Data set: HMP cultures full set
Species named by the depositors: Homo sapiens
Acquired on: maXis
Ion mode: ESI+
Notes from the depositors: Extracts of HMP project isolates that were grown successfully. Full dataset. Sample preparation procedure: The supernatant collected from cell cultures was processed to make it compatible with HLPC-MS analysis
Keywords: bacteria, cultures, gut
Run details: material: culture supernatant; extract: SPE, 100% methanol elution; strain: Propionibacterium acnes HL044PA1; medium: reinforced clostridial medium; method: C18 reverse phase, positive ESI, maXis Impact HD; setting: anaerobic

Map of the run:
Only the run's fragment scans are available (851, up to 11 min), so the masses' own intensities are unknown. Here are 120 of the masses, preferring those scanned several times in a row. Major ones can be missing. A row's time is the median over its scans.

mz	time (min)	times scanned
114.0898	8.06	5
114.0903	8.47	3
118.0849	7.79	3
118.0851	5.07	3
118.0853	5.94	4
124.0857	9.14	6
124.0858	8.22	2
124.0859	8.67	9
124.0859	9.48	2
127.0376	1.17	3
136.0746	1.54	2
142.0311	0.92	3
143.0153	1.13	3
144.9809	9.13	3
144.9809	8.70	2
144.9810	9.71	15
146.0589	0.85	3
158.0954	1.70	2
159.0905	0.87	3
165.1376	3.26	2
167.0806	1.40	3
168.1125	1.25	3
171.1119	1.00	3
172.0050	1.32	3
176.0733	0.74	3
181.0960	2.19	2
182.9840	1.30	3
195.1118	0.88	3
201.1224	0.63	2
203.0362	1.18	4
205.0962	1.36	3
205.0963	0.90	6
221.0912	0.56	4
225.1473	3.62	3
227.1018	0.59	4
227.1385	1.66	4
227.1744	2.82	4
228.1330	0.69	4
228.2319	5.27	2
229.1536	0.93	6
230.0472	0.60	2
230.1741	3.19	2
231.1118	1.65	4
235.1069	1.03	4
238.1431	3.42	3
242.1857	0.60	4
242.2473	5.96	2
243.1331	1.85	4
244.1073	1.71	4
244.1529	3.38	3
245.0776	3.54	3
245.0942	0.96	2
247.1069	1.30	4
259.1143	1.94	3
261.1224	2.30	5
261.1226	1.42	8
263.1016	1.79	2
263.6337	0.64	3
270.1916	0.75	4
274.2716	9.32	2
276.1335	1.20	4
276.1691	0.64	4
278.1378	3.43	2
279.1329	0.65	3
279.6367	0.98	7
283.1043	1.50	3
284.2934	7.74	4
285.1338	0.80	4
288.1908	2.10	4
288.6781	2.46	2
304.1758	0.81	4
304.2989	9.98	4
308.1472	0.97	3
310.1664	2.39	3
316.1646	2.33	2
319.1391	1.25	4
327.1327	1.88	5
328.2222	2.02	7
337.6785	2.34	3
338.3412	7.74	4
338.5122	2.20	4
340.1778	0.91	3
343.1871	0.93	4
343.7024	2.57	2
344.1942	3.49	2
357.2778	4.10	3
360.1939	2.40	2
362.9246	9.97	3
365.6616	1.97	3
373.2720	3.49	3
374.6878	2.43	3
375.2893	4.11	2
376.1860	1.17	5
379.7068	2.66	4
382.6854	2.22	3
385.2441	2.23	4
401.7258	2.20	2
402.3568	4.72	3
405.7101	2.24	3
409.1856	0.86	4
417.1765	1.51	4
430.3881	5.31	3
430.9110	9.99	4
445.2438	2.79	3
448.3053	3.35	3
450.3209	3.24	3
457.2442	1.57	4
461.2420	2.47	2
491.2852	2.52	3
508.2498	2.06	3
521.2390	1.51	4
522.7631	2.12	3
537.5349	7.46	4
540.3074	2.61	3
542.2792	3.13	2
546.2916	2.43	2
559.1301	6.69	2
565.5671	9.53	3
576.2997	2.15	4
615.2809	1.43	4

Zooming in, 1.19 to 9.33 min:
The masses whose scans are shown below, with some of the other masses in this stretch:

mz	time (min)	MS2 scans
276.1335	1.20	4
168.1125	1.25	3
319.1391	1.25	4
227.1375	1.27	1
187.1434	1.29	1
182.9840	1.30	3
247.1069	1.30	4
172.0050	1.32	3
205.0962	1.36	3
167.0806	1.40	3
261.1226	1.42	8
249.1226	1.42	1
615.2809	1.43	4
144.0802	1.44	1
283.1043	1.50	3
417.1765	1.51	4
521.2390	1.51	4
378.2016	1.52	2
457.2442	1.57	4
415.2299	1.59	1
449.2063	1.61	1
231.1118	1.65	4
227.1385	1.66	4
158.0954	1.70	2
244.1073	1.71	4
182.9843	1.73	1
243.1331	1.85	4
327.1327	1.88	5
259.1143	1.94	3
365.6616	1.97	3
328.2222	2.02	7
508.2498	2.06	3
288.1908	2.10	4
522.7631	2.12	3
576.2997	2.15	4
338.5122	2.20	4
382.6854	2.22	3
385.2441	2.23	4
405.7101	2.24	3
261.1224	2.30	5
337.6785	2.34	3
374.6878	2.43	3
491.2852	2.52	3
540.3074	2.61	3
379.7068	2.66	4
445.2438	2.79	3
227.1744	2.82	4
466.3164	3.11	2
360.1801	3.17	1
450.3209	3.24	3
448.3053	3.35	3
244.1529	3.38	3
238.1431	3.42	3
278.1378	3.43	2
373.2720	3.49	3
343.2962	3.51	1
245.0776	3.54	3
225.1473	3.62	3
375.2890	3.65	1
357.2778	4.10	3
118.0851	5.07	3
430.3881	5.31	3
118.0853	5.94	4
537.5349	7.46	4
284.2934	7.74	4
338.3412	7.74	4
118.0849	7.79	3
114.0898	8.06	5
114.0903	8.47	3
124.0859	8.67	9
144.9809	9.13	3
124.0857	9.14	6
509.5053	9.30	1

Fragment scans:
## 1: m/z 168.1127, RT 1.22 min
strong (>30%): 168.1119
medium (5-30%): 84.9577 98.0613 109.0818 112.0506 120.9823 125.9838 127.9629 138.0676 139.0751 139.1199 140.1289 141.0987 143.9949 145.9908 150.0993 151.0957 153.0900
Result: Best ion formula, uncertain: C8H14N3O+. This scan alone may not settle the call.

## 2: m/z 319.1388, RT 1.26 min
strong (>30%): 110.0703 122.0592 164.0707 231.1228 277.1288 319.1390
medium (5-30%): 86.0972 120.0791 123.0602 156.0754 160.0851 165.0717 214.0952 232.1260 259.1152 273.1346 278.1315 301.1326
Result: Likely formula C15H18N4O4 ([M+H]+, ion C15H19N4O4+). Likely class: Carboxylic acids and derivatives.
Possible structures for C15H18N4O4 [M+H]+ (probability):
- CC(=O)c1cccn1CCC(=O)NC(Cc1cnc[nH]1)C(=O)O (in silico): 0.17
- something else: 0.83
Annotated peaks:
- m/z 86.0972 C5H12N+
- m/z 110.0703 C5H8N3+
- m/z 122.0592 C7H8NO+ loss of C8H11N3O3
- m/z 156.0754 C6H10N3O2+ loss of C9H9NO2
- m/z 164.0707 C9H10NO2+ loss of C6H9N3O2
- m/z 214.0952 C12H12N3O+ loss of C3H7NO3
- m/z 231.1228 C12H15N4O+ loss of C3H4O3
- m/z 273.1346 C14H17N4O2+ loss of CH2O2
- m/z 277.1288 C13H17N4O3+ loss of C2H2O
- m/z 319.1390 precursor

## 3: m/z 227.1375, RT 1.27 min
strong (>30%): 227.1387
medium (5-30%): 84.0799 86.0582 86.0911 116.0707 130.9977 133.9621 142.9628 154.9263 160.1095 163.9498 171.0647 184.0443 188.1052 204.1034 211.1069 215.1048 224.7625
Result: Best ion formula, uncertain: C11H19N2O3+. This scan alone may not settle the call.

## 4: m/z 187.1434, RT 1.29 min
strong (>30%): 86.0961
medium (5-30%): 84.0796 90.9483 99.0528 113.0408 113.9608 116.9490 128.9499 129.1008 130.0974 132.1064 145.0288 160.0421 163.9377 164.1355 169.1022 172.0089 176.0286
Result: Likely formula C9H18N2O2 ([M+H]+, ion C9H19N2O2+). This scan alone may not settle the call.
Annotated peaks:
- m/z 84.0796 C5H10N+ loss of C4H9NO2
- m/z 86.0961 C5H12N+ loss of C4H7NO2
- m/z 129.1008 C6H13N2O+ loss of C3H6O

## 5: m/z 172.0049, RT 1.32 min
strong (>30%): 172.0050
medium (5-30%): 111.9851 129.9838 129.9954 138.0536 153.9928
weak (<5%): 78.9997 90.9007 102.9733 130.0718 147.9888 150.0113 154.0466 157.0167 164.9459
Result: Composition C6H6NO3S+; not identified further. This scan alone may not settle the call.

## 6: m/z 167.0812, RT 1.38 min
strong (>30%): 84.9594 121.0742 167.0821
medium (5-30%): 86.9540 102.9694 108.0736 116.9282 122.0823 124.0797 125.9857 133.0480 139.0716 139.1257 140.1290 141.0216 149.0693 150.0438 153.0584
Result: Likely formula C8H10N2O2 ([M+H]+, ion C8H11N2O2+).

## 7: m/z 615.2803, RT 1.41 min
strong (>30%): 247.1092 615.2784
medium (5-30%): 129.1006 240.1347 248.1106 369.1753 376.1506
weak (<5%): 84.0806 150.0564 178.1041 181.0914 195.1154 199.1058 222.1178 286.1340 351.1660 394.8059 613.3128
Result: Likely formula C26H42N6O9S ([M+H]+, ion C26H43N6O9S+). Likely class: Polypeptides.
Possible structures for C26H42N6O9S [M+H]+ (probability):
- CSCCC(NC(=O)C1CCCN1C(=O)C(CCC(=O)O)NC(=O)C(CCCCN)NC(=O)C1CCC(=O)N1)C(=O)O (in silico): 0.23
- something else: 0.77
Annotated peaks:
- m/z 84.0806 C5H10N+
- m/z 240.1347 C11H18N3O3+
- m/z 369.1753 C16H25N4O6+
- m/z 615.2784 precursor

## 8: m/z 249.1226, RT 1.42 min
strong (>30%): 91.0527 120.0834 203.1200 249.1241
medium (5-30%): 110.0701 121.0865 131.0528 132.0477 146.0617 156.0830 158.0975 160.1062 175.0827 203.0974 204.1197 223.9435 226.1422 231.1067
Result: Best ion formula, uncertain: C13H17N2O3+. Much of the strong signal is not assigned to this ion.

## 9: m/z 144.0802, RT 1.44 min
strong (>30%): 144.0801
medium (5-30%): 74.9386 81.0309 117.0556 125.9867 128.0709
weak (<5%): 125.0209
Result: Best ion formula, uncertain: C10H10N+. This scan alone may not settle the call.

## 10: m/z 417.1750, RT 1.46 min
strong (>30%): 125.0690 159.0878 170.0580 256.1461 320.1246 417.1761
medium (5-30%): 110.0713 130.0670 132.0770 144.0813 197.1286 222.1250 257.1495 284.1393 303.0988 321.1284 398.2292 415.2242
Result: Best ion formula, uncertain: C20H25N4O6+.
Possible structures for C20H24N4O6 [M+H]+ (probability):
- O=C(O)CC(NC(=O)C(Cc1c[nH]c2ccccc12)NC(=O)C1CCCN1)C(=O)O: 0.18
- NC(Cc1c[nH]c2ccccc12)C(=O)N1CCCC1C(=O)NC(CC(=O)O)C(=O)O: 0.05
- something else: 0.77
Annotated peaks:
- m/z 110.0713 C5H8N3+
- m/z 132.0770 C4H10N3O2+
- m/z 144.0813 C10H10N+
- m/z 159.0878 C5H11N4O2+
- m/z 197.1286 C10H17N2O2+
- m/z 222.1250 C13H18O3+•
- m/z 256.1461 C17H20O2+•
- m/z 284.1393 C16H18N3O2+ loss of C4H7NO4
- m/z 417.1761 precursor

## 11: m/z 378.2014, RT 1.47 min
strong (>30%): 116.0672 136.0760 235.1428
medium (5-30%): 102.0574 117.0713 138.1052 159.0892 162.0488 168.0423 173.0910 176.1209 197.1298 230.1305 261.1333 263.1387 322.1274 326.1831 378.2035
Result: Likely formula C19H27N3O5 ([M+H]+, ion C19H28N3O5+).
Possible structures for C19H27N3O5 [M+H]+ (probability):
- Tyr-Val-Pro, CC(C)C(NC(=O)C(N)Cc1ccc(O)cc1)C(=O)N1CCCC1C(=O)O: 0.19
- Val-Tyr-Pro, CC(C)C(N)C(=O)NC(Cc1ccc(O)cc1)C(=O)N1CCCC1C(=O)O: 0.19
- CCCC(NC(=O)C(N)Cc1ccc(O)cc1)C(=O)N1CCCC1C(=O)O (in silico): 0.04
- something else: 0.58
Annotated peaks:
- m/z 136.0760 C8H10NO+
- m/z 168.0423 C8H8O4+•
- m/z 173.0910 C7H13N2O3+
- m/z 230.1305 C15H18O2+•
- m/z 235.1428 C13H19N2O2+ loss of C6H9NO3
- m/z 261.1333 C15H19NO3+•
- m/z 263.1387 C14H19N2O3+ loss of C5H9NO2
- m/z 378.2035 precursor

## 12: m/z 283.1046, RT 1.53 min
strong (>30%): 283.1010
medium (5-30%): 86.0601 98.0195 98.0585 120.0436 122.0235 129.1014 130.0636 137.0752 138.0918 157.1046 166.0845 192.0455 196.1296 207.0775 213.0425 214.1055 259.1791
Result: Small ions: 138.0918 C8H12NO+, 86.0601 C4H8NO+. No confident formula. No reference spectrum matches.

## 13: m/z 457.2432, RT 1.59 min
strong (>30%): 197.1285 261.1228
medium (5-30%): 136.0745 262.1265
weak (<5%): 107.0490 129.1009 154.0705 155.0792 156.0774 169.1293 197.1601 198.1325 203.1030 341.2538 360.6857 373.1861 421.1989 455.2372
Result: Tentatively Mabetailiamide, CC(C)C1NC(=O)C2CCCN2C(=O)C(Cc2ccc(O)cc2)NC(=O)C2CCCN2C1=O or a related isomer (C24H32N4O5, [M+H]+).
Annotated peaks:
- m/z 136.0745 C8H10NO+
- m/z 197.1285 C10H17N2O2+
- m/z 261.1228 C14H17N2O3+ loss of C10H16N2O2

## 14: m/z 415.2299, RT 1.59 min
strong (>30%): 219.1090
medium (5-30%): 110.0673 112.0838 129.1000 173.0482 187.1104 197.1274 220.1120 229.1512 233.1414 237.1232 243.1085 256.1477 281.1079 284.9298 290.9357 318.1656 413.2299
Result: Best ion formula, uncertain: C20H32N4NaO4+. This ion alone may not settle the call.
Annotated peaks:
- m/z 112.0838 C3H11N3Na+
- m/z 187.1104 C13H15O+
- m/z 197.1274 C10H17N2O2+
- m/z 229.1512 C9H22N2NaO3+ loss of C11H10N2O
- m/z 318.1656 C16H25NNaO4+ loss of C4H7N3

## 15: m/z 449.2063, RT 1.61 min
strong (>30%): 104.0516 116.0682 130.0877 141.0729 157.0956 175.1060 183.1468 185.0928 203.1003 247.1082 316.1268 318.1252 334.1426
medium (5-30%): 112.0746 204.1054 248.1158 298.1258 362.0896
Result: Likely formula C18H32N4O7S ([M+H]+, ion C18H33N4O7S+).
Possible structures for C18H32N4O7S [M+H]+ (probability):
- CSCCC(NC(=O)C(NC(=O)C(N)C(C)O)C(C)O)C(=O)N1CCCC1C(=O)O: 0.44
- something else: 0.56
Annotated peaks:
- m/z 104.0516 C4H10NS+
- m/z 112.0746 C6H10NO+
- m/z 141.0729 C8H13S+
- m/z 157.0956 C7H13N2O2+
- m/z 175.1060 C7H15N2O3+
- m/z 185.0928 C8H13N2O3+
- m/z 316.1268 C16H18N3O4+
- m/z 318.1252 C16H20N3O2S+
- m/z 334.1426 C13H24N3O5S+ loss of C5H9NO2

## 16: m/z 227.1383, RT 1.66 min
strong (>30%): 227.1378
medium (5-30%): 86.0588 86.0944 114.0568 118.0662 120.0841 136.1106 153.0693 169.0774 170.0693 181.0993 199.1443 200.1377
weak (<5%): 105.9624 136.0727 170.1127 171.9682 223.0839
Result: Likely formula C11H18N2O3 ([M+H]+, ion C11H19N2O3+).

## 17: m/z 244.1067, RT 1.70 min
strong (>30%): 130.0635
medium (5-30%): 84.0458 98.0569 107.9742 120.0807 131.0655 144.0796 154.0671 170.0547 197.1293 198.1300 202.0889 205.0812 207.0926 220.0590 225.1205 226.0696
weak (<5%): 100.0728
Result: Best ion formula, uncertain: C13H14N3O2+. This scan alone may not settle the call. Much of the strong signal is not assigned to this ion.

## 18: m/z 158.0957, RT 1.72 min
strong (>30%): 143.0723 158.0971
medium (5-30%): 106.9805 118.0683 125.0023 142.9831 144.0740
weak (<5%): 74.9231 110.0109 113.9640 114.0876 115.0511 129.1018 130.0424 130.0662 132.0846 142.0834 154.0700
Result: Composition C11H12N+; not identified further. Possibly formed in the source.

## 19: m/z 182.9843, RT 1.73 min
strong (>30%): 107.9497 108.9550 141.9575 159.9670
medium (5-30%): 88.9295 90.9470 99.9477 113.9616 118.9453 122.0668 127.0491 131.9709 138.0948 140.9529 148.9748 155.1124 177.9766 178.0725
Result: Likely inorganic or metal-containing ion. This scan alone may not settle the call.

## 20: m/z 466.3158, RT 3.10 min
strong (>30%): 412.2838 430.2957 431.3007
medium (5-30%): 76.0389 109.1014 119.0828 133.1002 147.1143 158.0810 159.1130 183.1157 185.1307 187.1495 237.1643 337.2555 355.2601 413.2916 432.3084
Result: C26H43NO6, [M+H]+: glycohyocholic acid or an isomer (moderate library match). CC(CCC(=O)NCC(=O)O)C1CCC2C3C(O)C(O)C4CC(O)CCC4(C)C3CCC12C.
Annotated peaks:
- m/z 76.0389 C2H6NO2+
- m/z 337.2555 C17H37O6+ loss of C9H7N
- m/z 355.2601 C24H35O2+
- m/z 412.2838 C26H38NO3+ loss of 3 H2O
- m/z 430.2957 C26H40NO4+ loss of 2 H2O

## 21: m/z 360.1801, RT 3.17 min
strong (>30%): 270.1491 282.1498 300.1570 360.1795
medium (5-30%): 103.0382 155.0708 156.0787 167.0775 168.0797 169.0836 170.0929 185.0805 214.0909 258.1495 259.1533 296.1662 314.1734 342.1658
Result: Likely formula C20H25NO5 ([M+H]+, ion C20H26NO5+).
Annotated peaks:
- m/z 103.0382 C4H7O3+
- m/z 155.0708 C8H11O3+
- m/z 168.0797 C12H10N+ loss of C8H16O5
- m/z 185.0805 C9H13O4+ loss of C11H13NO
- m/z 258.1495 C16H20NO2+ loss of C4H6O3
- m/z 270.1491 C17H20NO2+ loss of C3H6O3
- m/z 282.1498 C18H20NO2+ loss of C2H6O3
- m/z 300.1570 C18H22NO3+ loss of C2H4O2
- m/z 314.1734 C19H24NO3+ loss of CH2O2
- m/z 360.1795 precursor

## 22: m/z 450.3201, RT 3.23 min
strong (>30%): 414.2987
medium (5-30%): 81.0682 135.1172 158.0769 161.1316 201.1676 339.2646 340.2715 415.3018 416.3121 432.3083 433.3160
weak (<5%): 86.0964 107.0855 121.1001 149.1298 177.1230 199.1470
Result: Formula C26H43NO5, ion [M+H]+. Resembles Glycoursodeoxycholic acid (CC(CCC(=O)NCC(=O)O)C1CCC2C3C(O)CC4CC(O)CCC4(C)C3CCC12C) but not peak for peak; possibly an isomer. Could also be Glycohyodeoxycholic acid (CC(CCC(=O)NCC(=O)O)C1CCC2C3CC(O)C4CC(O)CCC4(C)C3CCC12C). (Lipids and lipid-like molecules / Steroids and steroid derivatives).
Annotated peaks:
- m/z 121.1001 C9H13+
- m/z 135.1172 C10H15+
- m/z 161.1316 C12H17+
- m/z 199.1470 C15H19+
- m/z 414.2987 C26H40NO3+ loss of 2 H2O
- m/z 432.3083 C26H42NO4+ loss of H2O

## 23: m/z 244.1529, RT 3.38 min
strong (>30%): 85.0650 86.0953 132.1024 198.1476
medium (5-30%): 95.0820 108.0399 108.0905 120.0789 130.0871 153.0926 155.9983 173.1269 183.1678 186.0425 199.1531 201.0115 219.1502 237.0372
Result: Composition C12H22NO4+; not identified further. Likely class: Carboxylic acids and derivatives.
Annotated peaks:
- m/z 85.0650 C5H9O+ loss of C7H13NO3
- m/z 86.0953 C5H12N+ loss of C7H10O4
- m/z 130.0871 C6H12NO2+ loss of C6H10O2
- m/z 132.1024 C6H14NO2+ loss of C6H8O2
- m/z 198.1476 C11H20NO2+ loss of CH2O2

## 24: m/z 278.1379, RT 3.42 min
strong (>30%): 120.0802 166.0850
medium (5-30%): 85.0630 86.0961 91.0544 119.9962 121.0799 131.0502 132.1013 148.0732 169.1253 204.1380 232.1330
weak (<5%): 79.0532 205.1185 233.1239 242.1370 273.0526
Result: Likely formula C15H19NO4 ([M+H]+, ion C15H20NO4+). Likely class: Carboxylic acids and derivatives.
Possible structures for C15H19NO4 [M+H]+ (probability):
- CC(C)CC(=O)C(=O)NC(Cc1ccccc1)C(=O)O (in silico): 0.08
- 2-(5-oxohexanoylamino)-3-phenylpropanoic acid, CC(=O)CCCC(=O)NC(Cc1ccccc1)C(=O)O: 0.06
- something else: 0.86
Annotated peaks:
- m/z 79.0532 C6H7+ loss of C9H13NO4
- m/z 86.0961 C5H12N+ loss of C10H8O4
- m/z 91.0544 C7H7+ loss of C8H13NO4
- m/z 120.0802 C8H10N+ loss of C7H10O4
- m/z 132.1013 C6H14NO2+ loss of C9H6O2
- m/z 166.0850 C9H12NO2+ loss of C6H8O2
- m/z 204.1380 C13H18NO+ loss of C2H2O3
- m/z 232.1330 C14H18NO2+ loss of CH2O2

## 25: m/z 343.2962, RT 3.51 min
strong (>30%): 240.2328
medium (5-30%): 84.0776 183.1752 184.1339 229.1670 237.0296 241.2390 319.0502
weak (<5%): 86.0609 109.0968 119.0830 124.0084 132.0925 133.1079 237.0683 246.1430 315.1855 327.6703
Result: Composition C19H39N2O3+; not identified further. Likely class: Carboxylic acids and derivatives.
Annotated peaks:
- m/z 86.0609 C4H8NO+
- m/z 183.1752 C12H23O+ loss of C7H16N2O2
- m/z 184.1339 C10H18NO2+ loss of C9H21NO
- m/z 240.2328 C15H30NO+ loss of C4H9NO2

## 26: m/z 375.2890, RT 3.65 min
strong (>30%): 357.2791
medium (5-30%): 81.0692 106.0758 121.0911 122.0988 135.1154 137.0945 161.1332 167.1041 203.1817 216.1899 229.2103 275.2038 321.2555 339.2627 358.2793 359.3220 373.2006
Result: Composition C24H39O3+; not identified further.
Annotated peaks:
- m/z 81.0692 C6H9+
- m/z 135.1154 C10H15+
- m/z 137.0945 C9H13O+
- m/z 161.1332 C12H17+
- m/z 321.2555 C24H33+ loss of 3 H2O
- m/z 357.2791 C24H37O2+ loss of H2O

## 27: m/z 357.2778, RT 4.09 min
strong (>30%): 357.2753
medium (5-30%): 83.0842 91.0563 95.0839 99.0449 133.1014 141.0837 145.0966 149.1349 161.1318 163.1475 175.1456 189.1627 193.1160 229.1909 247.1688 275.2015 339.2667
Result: Composition C24H37O2+; not identified further.
Annotated peaks:
- m/z 83.0842 C6H11+
- m/z 99.0449 C5H7O2+
- m/z 133.1014 C10H13+
- m/z 161.1318 C12H17+ loss of C12H20O2
- m/z 163.1475 C12H19+ loss of C12H18O2
- m/z 189.1627 C14H21+ loss of C10H16O2
- m/z 247.1688 C16H23O2+ loss of C8H14
- m/z 275.2015 C18H27O2+ loss of C6H10
- m/z 339.2667 C24H35O+ loss of H2O
- m/z 357.2753 precursor

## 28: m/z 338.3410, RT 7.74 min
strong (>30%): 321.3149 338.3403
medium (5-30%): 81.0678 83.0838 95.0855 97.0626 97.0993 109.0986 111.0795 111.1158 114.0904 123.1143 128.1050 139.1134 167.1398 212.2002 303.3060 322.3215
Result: Likely formula C22H43NO ([M+H]+, ion C22H44NO+). Likely class: Fatty Acyls.
Annotated peaks:
- m/z 95.0855 C7H11+
- m/z 111.0795 C7H11O+
- m/z 111.1158 C8H15+
- m/z 114.0904 C6H12NO+
- m/z 212.2002 C13H26NO+ loss of C9H18
- m/z 303.3060 C22H39+ loss of H2O + NH3
- m/z 321.3149 C22H41O+ loss of NH3
- m/z 338.3403 precursor

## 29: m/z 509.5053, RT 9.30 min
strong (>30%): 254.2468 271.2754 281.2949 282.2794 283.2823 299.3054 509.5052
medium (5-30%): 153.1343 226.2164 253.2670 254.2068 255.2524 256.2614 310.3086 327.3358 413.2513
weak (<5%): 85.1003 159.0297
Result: Likely formula C32H64N2O2 ([M+H]+, ion C32H65N2O2+).
Possible structures for C32H64N2O2 [M+H]+ (probability):
- N-[2-(tetradecanoylamino)ethyl]hexadecanamide, CCCCCCCCCCCCCCCC(=O)NCCNC(=O)CCCCCCCCCCCCC: 0.50
- something else: 0.50
Annotated peaks:
- m/z 85.1003 C6H13+
- m/z 226.2164 C14H28NO+
- m/z 254.2468 C16H32NO+
- m/z 256.2614 C16H34NO+
- m/z 271.2754 C16H35N2O+
- m/z 281.2949 C18H37N2+
- m/z 282.2794 C18H36NO+
- m/z 299.3054 C18H39N2O+
- m/z 310.3086 C20H40NO+ loss of C12H25NO
- m/z 327.3358 C20H43N2O+ loss of C12H22O
- m/z 509.5052 precursor

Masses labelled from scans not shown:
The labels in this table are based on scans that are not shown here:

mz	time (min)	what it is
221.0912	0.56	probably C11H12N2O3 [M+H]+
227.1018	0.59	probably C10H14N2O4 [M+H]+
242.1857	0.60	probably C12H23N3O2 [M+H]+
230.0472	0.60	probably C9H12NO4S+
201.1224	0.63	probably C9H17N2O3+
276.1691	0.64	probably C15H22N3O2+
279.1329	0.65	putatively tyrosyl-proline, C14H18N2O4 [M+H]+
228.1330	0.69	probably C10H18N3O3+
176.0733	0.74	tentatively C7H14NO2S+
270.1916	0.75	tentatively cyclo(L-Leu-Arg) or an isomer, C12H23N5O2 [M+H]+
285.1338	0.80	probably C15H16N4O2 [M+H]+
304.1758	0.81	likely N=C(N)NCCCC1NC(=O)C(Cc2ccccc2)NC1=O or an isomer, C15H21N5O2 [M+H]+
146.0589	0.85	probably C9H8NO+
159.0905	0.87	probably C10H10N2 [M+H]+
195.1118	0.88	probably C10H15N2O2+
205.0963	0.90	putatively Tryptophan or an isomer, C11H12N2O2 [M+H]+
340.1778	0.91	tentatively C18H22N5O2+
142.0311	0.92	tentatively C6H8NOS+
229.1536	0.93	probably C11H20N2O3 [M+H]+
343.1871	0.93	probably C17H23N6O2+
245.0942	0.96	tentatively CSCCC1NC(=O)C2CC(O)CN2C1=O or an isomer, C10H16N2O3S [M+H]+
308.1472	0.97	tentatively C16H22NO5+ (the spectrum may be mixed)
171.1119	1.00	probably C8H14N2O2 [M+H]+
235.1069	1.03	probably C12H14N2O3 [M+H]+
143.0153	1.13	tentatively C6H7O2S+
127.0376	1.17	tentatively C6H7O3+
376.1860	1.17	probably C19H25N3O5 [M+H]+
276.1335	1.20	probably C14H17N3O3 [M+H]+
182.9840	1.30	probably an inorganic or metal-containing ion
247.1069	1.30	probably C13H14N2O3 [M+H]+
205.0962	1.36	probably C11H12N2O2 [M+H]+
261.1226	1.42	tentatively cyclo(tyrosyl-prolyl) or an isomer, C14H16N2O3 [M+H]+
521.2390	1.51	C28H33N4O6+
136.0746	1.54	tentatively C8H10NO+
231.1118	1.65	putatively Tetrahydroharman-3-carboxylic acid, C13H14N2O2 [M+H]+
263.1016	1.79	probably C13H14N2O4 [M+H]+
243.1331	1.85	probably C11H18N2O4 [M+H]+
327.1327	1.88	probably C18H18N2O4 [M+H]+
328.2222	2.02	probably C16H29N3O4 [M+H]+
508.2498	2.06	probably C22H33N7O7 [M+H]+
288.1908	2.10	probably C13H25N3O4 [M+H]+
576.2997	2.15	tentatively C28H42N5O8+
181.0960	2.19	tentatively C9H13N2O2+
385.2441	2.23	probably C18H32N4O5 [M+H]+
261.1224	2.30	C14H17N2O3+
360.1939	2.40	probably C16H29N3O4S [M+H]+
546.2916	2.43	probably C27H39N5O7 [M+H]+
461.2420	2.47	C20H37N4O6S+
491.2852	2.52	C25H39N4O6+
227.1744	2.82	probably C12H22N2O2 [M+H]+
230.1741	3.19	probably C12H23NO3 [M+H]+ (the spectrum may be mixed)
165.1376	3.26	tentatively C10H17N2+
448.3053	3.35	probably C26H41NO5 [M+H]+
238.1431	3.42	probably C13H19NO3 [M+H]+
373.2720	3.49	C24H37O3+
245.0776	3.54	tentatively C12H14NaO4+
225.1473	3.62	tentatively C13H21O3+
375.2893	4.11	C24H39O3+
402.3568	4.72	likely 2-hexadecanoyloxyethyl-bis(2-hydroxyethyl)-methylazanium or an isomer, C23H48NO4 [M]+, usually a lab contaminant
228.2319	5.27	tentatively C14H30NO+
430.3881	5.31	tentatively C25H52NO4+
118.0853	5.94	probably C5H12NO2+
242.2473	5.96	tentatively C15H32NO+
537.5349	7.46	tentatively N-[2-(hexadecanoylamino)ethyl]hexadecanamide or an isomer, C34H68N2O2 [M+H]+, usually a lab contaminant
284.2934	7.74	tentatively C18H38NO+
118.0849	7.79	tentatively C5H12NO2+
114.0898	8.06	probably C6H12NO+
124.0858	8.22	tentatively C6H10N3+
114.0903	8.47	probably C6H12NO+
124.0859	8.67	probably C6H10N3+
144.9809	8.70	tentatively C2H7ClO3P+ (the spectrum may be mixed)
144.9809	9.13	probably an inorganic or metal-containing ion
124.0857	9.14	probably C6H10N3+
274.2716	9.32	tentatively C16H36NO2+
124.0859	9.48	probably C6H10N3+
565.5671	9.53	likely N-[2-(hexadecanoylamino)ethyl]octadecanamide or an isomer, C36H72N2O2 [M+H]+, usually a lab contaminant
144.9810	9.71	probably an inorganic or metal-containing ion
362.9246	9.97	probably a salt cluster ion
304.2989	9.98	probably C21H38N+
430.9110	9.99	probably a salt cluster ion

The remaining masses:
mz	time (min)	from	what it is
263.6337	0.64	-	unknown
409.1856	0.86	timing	probably [2M+H]+ of the molecule that gives 205.0963 (putatively Tryptophan or an isomer)
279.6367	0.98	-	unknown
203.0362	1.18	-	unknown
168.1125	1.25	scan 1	tentatively C8H14N3O+
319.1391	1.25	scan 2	probably C15H18N4O4 [M+H]+
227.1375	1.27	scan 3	tentatively C11H19N2O3+
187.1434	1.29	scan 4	probably C9H18N2O2 [M+H]+
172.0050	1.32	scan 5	probably C6H6NO3S+
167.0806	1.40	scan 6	probably C8H10N2O2 [M+H]+
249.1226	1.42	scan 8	tentatively C13H17N2O3+ (the spectrum may be mixed)
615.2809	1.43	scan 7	probably C26H42N6O9S [M+H]+
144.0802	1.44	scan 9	tentatively C10H10N+
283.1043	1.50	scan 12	unknown
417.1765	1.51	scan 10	tentatively C20H25N4O6+
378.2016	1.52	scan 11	probably C19H27N3O5 [M+H]+
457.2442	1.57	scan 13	tentatively Mabetailiamide or an isomer, C24H32N4O5 [M+H]+
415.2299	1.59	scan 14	tentatively C20H32N4NaO4+
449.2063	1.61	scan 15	probably C18H32N4O7S [M+H]+
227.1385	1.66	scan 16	probably C11H18N2O3 [M+H]+
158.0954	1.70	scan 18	probably C11H12N+
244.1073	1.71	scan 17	tentatively C13H14N3O2+ (the spectrum may be mixed)
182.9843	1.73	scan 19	probably an inorganic or metal-containing ion
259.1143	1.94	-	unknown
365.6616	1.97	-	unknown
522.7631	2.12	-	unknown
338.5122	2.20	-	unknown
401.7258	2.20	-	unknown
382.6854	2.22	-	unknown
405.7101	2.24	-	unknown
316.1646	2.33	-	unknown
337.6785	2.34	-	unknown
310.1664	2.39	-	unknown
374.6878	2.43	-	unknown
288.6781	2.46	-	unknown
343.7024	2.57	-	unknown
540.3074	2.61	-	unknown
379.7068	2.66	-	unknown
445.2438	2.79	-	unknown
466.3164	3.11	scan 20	tentatively glycohyocholic acid or an isomer, C26H43NO6 [M+H]+
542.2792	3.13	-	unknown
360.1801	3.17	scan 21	probably C20H25NO5 [M+H]+
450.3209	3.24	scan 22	tentatively Glycoursodeoxycholic acid or an isomer, C26H43NO5 [M+H]+
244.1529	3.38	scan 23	C12H22NO4+
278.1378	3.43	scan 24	probably C15H19NO4 [M+H]+
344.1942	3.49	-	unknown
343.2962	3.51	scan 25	C19H39N2O3+
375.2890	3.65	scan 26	C24H39O3+
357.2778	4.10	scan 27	C24H37O2+
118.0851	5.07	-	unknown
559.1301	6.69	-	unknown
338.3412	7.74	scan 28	probably C22H43NO [M+H]+
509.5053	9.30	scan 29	probably C32H64N2O2 [M+H]+

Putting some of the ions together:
- At 0.90 min, 2 masses probably come from one molecule, putatively Tryptophan or an isomer (C11H12N2O2): 205.0963 [M+H]+ and 409.1856 [2M+H]+.